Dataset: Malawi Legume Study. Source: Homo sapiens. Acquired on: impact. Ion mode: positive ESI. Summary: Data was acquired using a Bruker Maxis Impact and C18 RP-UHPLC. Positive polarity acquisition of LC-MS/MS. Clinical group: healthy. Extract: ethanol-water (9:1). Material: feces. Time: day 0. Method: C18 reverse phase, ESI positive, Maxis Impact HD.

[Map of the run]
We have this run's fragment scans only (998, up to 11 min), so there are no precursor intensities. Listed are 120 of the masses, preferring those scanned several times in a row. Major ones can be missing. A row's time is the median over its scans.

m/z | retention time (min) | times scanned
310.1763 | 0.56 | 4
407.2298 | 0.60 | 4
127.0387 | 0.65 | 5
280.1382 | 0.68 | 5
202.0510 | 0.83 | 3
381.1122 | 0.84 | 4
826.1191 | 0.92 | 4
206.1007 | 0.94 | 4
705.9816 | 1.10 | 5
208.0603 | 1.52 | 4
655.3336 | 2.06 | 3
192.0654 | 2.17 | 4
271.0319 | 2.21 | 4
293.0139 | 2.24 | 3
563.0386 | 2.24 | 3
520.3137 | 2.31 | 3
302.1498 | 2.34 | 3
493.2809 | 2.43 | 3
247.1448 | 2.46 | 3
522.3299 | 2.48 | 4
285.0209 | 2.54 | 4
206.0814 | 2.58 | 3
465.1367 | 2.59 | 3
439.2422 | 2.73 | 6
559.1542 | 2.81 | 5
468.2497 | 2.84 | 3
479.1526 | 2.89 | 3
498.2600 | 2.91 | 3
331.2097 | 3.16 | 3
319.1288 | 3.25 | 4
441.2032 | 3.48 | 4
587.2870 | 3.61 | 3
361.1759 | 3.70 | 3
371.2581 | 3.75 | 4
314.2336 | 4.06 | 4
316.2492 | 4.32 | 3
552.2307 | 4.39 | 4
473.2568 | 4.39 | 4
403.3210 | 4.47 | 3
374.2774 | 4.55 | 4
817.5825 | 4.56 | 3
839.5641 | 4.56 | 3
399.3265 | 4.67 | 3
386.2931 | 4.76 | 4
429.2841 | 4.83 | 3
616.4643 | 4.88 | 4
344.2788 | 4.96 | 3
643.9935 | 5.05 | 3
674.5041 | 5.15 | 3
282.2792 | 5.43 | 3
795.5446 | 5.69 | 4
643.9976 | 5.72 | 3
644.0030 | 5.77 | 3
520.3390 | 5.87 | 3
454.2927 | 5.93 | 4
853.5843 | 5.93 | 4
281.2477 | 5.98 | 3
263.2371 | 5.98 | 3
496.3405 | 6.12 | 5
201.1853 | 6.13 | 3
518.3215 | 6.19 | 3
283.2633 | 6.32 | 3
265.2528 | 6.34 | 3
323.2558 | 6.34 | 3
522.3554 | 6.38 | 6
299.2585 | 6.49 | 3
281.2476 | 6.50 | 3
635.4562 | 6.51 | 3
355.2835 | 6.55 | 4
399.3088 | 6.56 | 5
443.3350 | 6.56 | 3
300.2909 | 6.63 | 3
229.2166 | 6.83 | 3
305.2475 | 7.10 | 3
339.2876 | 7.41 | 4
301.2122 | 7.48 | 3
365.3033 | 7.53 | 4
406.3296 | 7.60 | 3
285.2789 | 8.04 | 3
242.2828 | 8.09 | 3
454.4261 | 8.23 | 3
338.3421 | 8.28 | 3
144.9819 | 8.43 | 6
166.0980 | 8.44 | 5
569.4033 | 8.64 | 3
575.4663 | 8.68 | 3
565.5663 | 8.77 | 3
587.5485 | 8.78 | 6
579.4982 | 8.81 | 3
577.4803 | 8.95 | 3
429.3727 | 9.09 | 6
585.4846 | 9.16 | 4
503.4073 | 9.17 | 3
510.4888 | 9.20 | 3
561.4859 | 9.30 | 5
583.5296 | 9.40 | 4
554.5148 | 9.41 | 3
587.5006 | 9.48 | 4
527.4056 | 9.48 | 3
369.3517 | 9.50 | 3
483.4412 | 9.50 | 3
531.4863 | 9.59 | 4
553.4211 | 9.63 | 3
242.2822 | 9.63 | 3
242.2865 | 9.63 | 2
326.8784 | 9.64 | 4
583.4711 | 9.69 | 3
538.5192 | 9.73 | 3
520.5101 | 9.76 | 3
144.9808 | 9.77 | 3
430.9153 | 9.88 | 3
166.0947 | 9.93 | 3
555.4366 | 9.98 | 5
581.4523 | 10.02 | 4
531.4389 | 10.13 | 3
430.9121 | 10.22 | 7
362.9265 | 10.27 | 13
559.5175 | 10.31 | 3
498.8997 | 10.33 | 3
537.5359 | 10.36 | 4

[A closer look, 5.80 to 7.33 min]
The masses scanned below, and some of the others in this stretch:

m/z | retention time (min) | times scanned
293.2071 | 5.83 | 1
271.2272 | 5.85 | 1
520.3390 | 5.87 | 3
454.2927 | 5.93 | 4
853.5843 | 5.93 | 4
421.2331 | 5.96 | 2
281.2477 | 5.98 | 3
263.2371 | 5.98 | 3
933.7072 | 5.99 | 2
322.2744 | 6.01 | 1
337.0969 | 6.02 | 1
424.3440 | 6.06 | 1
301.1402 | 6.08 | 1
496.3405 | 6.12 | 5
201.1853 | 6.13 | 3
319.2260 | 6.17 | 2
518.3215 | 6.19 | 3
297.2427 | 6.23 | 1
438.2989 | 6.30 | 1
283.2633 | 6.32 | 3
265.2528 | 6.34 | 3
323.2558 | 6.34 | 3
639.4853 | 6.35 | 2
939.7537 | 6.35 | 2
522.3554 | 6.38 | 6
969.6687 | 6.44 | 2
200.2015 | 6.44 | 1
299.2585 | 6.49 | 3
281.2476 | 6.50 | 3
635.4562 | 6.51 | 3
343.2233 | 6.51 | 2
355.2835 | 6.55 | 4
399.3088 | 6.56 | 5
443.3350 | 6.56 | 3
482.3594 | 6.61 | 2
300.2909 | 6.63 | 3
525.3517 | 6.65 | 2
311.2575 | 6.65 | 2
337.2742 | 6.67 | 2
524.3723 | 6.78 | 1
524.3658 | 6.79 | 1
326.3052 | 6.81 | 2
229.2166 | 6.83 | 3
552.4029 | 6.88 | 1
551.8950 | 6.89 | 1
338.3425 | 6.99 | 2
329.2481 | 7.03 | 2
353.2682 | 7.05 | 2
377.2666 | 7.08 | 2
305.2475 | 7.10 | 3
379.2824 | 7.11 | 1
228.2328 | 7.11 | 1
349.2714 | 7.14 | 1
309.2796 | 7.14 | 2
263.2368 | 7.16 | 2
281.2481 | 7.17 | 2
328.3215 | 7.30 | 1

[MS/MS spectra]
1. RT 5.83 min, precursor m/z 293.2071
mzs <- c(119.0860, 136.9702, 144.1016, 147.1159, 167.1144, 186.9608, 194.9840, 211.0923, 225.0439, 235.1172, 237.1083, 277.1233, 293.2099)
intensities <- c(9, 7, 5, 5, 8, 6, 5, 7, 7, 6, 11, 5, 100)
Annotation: Ion formula probably C16H30NaO3+. This ion alone may not settle the call.

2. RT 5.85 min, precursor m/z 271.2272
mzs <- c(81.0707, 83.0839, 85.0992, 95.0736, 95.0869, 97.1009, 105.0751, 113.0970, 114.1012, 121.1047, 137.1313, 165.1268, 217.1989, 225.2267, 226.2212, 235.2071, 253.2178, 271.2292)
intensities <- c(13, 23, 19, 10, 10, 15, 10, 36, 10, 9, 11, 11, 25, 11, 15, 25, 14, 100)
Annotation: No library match. Formula: undetermined. Precursor loses H2O to 253.2178, 2 H2O to 235.2071. By mass alone: 113.0970 C7H13O+, 97.1009 C7H13+, 81.0707 C6H9+.

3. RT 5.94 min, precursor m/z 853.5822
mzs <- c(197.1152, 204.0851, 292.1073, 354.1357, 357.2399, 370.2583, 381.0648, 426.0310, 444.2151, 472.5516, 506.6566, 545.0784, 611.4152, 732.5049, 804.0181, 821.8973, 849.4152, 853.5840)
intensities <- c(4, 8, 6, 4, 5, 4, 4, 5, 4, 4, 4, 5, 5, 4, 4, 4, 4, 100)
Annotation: Ion formula probably C42H86NaO15+. This ion alone may not settle the call.

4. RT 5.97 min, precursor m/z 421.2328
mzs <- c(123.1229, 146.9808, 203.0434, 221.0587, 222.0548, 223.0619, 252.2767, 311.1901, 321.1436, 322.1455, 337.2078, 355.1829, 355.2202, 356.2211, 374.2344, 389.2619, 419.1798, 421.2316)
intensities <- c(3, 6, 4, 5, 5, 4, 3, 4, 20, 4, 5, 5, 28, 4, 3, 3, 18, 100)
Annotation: The ion is C18H39NaO7P+. This scan alone may not settle the call.

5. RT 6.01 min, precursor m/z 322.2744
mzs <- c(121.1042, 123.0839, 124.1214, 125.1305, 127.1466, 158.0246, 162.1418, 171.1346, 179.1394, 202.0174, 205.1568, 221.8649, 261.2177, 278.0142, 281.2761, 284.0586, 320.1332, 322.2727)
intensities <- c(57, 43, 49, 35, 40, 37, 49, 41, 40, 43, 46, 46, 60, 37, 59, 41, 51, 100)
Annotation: Ion formula probably C20H36NO2+.

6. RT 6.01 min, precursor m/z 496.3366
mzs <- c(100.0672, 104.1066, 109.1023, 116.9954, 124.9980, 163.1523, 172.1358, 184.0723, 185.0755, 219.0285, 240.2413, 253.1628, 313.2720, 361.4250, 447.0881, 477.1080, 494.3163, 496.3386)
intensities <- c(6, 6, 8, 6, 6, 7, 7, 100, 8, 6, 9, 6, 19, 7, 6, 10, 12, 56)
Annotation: The ion is C24H51NO7P+. This scan alone may not settle the call. Estimated probability 0.95.
Annotated peaks:
  496.3386 = C24H51NO7P+ (precursor)
  104.1066 = C5H14NO+

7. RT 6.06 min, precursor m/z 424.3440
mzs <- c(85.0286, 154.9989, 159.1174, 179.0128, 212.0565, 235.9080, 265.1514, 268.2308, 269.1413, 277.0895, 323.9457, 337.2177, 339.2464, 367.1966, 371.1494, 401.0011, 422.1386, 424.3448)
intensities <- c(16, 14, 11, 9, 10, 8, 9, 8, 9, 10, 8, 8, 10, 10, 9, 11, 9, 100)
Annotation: Ion formula probably C25H46NO4+. This scan alone may not settle the call.

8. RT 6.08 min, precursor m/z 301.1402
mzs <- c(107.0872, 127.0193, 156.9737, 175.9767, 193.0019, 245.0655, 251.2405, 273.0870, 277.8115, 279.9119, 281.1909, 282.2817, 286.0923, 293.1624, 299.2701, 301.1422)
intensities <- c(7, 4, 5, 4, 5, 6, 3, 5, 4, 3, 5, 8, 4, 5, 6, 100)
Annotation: Ion formula probably C16H22NaO4+. This scan alone may not settle the call.

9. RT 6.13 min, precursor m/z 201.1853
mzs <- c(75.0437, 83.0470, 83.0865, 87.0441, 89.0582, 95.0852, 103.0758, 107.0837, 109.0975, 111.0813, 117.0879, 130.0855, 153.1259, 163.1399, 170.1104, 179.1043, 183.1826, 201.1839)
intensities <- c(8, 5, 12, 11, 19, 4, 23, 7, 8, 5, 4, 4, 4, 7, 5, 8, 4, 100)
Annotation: The ion is C12H25O2+.

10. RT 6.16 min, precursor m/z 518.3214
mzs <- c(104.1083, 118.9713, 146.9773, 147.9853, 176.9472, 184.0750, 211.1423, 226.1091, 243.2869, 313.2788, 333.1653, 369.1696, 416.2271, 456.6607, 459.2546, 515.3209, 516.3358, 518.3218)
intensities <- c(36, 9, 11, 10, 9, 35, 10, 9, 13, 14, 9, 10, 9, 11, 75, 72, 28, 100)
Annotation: Ion formula probably C24H50NNaO7P+.

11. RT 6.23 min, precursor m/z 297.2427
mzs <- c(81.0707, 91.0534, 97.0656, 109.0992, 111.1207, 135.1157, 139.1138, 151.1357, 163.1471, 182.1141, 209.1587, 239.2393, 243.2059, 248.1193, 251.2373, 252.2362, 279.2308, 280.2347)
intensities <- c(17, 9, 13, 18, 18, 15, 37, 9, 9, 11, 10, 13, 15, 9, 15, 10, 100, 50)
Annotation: The ion is C18H33O3+. Much of the strong signal is not assigned to this ion.

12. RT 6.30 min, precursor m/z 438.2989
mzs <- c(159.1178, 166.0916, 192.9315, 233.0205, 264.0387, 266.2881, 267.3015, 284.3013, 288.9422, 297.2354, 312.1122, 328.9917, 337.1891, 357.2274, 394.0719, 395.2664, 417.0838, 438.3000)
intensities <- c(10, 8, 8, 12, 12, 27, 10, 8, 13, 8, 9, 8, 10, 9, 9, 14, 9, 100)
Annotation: The ion is C21H45NO6P+. This scan alone may not settle the call.

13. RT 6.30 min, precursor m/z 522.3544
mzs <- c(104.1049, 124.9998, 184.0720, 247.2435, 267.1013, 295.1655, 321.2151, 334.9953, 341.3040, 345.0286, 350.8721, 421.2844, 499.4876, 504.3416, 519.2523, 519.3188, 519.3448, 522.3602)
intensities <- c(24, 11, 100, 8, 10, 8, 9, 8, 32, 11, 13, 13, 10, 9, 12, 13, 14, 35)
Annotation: The ion is C26H53NO7P+.

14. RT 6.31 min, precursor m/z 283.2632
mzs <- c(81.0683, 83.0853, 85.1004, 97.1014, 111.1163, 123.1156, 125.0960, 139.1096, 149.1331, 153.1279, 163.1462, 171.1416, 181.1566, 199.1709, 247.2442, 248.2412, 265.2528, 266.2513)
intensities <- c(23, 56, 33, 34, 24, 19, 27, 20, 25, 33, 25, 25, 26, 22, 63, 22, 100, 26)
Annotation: The ion is C18H35O2+. This scan alone may not settle the call.

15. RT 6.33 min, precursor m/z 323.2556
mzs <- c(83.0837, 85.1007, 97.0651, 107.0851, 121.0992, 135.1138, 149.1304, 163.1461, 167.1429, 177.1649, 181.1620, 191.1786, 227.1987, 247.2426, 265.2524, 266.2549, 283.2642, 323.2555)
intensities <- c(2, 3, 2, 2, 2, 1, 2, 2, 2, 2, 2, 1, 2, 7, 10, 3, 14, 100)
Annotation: Ion formula probably C18H36NaO3+. Estimated probability 0.85.
Annotated peaks:
  323.2555 = C18H36NaO3+ (precursor)
  283.2642 = C18H35O2+
  265.2524 = C18H33O+
  247.2426 = C18H31+
  177.1649 = C13H21+
  167.1429 = C11H19O+
  107.0851 = C8H11+
  97.0651 = C6H9O+
  85.1007 = C6H13+

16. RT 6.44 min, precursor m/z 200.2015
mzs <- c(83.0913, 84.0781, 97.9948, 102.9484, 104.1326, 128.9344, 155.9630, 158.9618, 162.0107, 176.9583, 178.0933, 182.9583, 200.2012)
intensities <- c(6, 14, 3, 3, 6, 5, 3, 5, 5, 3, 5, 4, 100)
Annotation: Ion formula probably C12H26NO+. This scan alone may not settle the call.

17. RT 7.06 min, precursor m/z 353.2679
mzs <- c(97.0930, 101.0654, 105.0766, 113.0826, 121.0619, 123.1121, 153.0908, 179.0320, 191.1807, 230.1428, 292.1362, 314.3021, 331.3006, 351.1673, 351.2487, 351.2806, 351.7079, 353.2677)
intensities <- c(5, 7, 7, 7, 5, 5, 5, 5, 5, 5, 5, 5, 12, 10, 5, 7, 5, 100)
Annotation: Ion formula probably C21H37O4+. This scan alone may not settle the call.

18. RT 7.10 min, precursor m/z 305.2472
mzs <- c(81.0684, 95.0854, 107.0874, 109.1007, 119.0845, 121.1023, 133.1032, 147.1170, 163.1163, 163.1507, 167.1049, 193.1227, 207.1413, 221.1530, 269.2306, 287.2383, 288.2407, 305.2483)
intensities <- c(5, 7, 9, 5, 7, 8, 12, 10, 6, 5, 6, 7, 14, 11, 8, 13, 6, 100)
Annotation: The ion is C20H33O2+.

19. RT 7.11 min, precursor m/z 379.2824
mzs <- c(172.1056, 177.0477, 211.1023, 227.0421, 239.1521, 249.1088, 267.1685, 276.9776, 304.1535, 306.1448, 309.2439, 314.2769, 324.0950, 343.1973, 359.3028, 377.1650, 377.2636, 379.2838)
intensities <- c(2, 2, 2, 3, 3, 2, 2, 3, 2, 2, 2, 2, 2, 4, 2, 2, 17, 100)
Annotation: Ion formula probably C23H39O4+. This scan alone may not settle the call.

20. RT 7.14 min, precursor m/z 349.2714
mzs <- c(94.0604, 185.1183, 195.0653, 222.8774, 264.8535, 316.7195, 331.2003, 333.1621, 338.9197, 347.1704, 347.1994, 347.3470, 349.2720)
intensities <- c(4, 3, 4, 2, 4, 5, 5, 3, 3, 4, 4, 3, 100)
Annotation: Ion formula probably C20H38NaO3+. This ion alone may not settle the call.

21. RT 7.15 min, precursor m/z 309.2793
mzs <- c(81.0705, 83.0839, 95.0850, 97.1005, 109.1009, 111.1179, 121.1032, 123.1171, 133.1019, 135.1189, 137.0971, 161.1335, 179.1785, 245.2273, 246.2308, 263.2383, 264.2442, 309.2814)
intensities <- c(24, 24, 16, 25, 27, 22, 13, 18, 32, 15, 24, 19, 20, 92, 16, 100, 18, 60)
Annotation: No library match. Candidate ion formulas, none certain: C20H37O2+ 0.75. If right, neutral C20H36O2, [M+H]+. Under C20H37O2+: assigned ions: 263.2383 C18H31O+, 245.2273 C18H29+, 161.1335 C12H17+, 137.0971 C9H13O+, 133.1019 C10H13+, 123.1171 C9H15+, 111.1179 C8H15+, 109.1009 C8H13+, 97.1005 C7H13+, 95.0850 C7H11+, 81.0705 C6H9+. Precursor loses C2H6O to 263.2383.

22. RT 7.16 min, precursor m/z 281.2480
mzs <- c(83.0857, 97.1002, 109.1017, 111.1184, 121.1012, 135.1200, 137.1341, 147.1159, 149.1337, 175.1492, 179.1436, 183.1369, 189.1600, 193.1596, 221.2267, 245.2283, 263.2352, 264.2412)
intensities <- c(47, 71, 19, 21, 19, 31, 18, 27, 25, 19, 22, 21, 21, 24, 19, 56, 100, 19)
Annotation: The ion is C18H33O2+. This scan alone may not settle the call.

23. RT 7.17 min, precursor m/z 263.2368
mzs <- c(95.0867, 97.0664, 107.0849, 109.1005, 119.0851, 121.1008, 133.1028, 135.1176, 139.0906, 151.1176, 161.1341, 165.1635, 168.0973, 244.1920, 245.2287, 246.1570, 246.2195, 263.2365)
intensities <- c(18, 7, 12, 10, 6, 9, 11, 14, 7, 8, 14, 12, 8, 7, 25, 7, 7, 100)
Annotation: The ion is C18H31O+. Possibly formed in the source.

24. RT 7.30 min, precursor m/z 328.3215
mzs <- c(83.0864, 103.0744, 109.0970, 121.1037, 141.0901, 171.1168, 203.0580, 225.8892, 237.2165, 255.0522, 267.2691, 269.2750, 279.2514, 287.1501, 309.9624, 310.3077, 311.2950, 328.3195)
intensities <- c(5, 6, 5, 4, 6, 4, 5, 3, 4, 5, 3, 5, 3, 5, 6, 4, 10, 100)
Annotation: The ion is C20H42NO2+.

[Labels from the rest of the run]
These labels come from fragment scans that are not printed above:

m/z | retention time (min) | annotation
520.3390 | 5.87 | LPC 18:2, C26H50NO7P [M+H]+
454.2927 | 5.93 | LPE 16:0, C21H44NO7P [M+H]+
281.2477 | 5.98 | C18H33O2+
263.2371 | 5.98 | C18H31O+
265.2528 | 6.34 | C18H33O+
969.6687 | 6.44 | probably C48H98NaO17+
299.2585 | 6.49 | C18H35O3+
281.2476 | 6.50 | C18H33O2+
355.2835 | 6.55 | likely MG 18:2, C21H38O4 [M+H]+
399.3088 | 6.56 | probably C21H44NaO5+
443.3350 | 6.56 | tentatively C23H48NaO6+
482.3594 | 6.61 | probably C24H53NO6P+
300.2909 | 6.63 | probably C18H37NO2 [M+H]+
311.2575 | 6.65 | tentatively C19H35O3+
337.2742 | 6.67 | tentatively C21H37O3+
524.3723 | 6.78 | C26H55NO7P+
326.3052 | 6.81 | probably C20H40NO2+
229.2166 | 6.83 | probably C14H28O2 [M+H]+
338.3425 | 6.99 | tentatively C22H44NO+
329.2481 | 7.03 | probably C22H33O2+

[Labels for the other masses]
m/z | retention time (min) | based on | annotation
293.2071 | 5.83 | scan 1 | tentatively C16H30NaO3+
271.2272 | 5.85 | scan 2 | unknown
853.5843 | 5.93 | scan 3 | tentatively C42H86NaO15+
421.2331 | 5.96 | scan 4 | probably C18H39NaO7P+
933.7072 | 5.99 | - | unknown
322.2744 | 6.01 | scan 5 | tentatively C20H36NO2+
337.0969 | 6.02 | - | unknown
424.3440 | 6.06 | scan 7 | tentatively C25H46NO4+
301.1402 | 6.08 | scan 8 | tentatively C16H22NaO4+
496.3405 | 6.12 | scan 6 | probably C24H51NO7P+
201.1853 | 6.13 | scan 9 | probably C12H25O2+
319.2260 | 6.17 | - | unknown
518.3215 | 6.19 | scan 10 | tentatively C24H50NNaO7P+
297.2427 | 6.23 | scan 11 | probably C18H33O3+ (the spectrum may be mixed)
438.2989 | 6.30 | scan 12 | probably C21H45NO6P+
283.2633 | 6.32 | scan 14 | probably C18H35O2+
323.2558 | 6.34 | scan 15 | tentatively C18H36NaO3+
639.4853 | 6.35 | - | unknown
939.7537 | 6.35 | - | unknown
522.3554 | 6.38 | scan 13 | probably C26H53NO7P+
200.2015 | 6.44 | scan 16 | tentatively C12H26NO+
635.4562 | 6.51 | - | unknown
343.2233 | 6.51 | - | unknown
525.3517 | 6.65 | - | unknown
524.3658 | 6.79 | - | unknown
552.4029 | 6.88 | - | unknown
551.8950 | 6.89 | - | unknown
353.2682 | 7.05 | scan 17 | tentatively C21H37O4+
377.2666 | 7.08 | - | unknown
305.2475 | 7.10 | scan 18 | probably C20H33O2+
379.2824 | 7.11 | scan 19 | tentatively C23H39O4+
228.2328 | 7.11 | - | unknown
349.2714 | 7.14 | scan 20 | tentatively C20H38NaO3+
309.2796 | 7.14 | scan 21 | unknown
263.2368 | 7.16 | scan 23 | probably C18H31O+
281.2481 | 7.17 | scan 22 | probably C18H33O2+
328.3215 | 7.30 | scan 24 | probably C20H42NO2+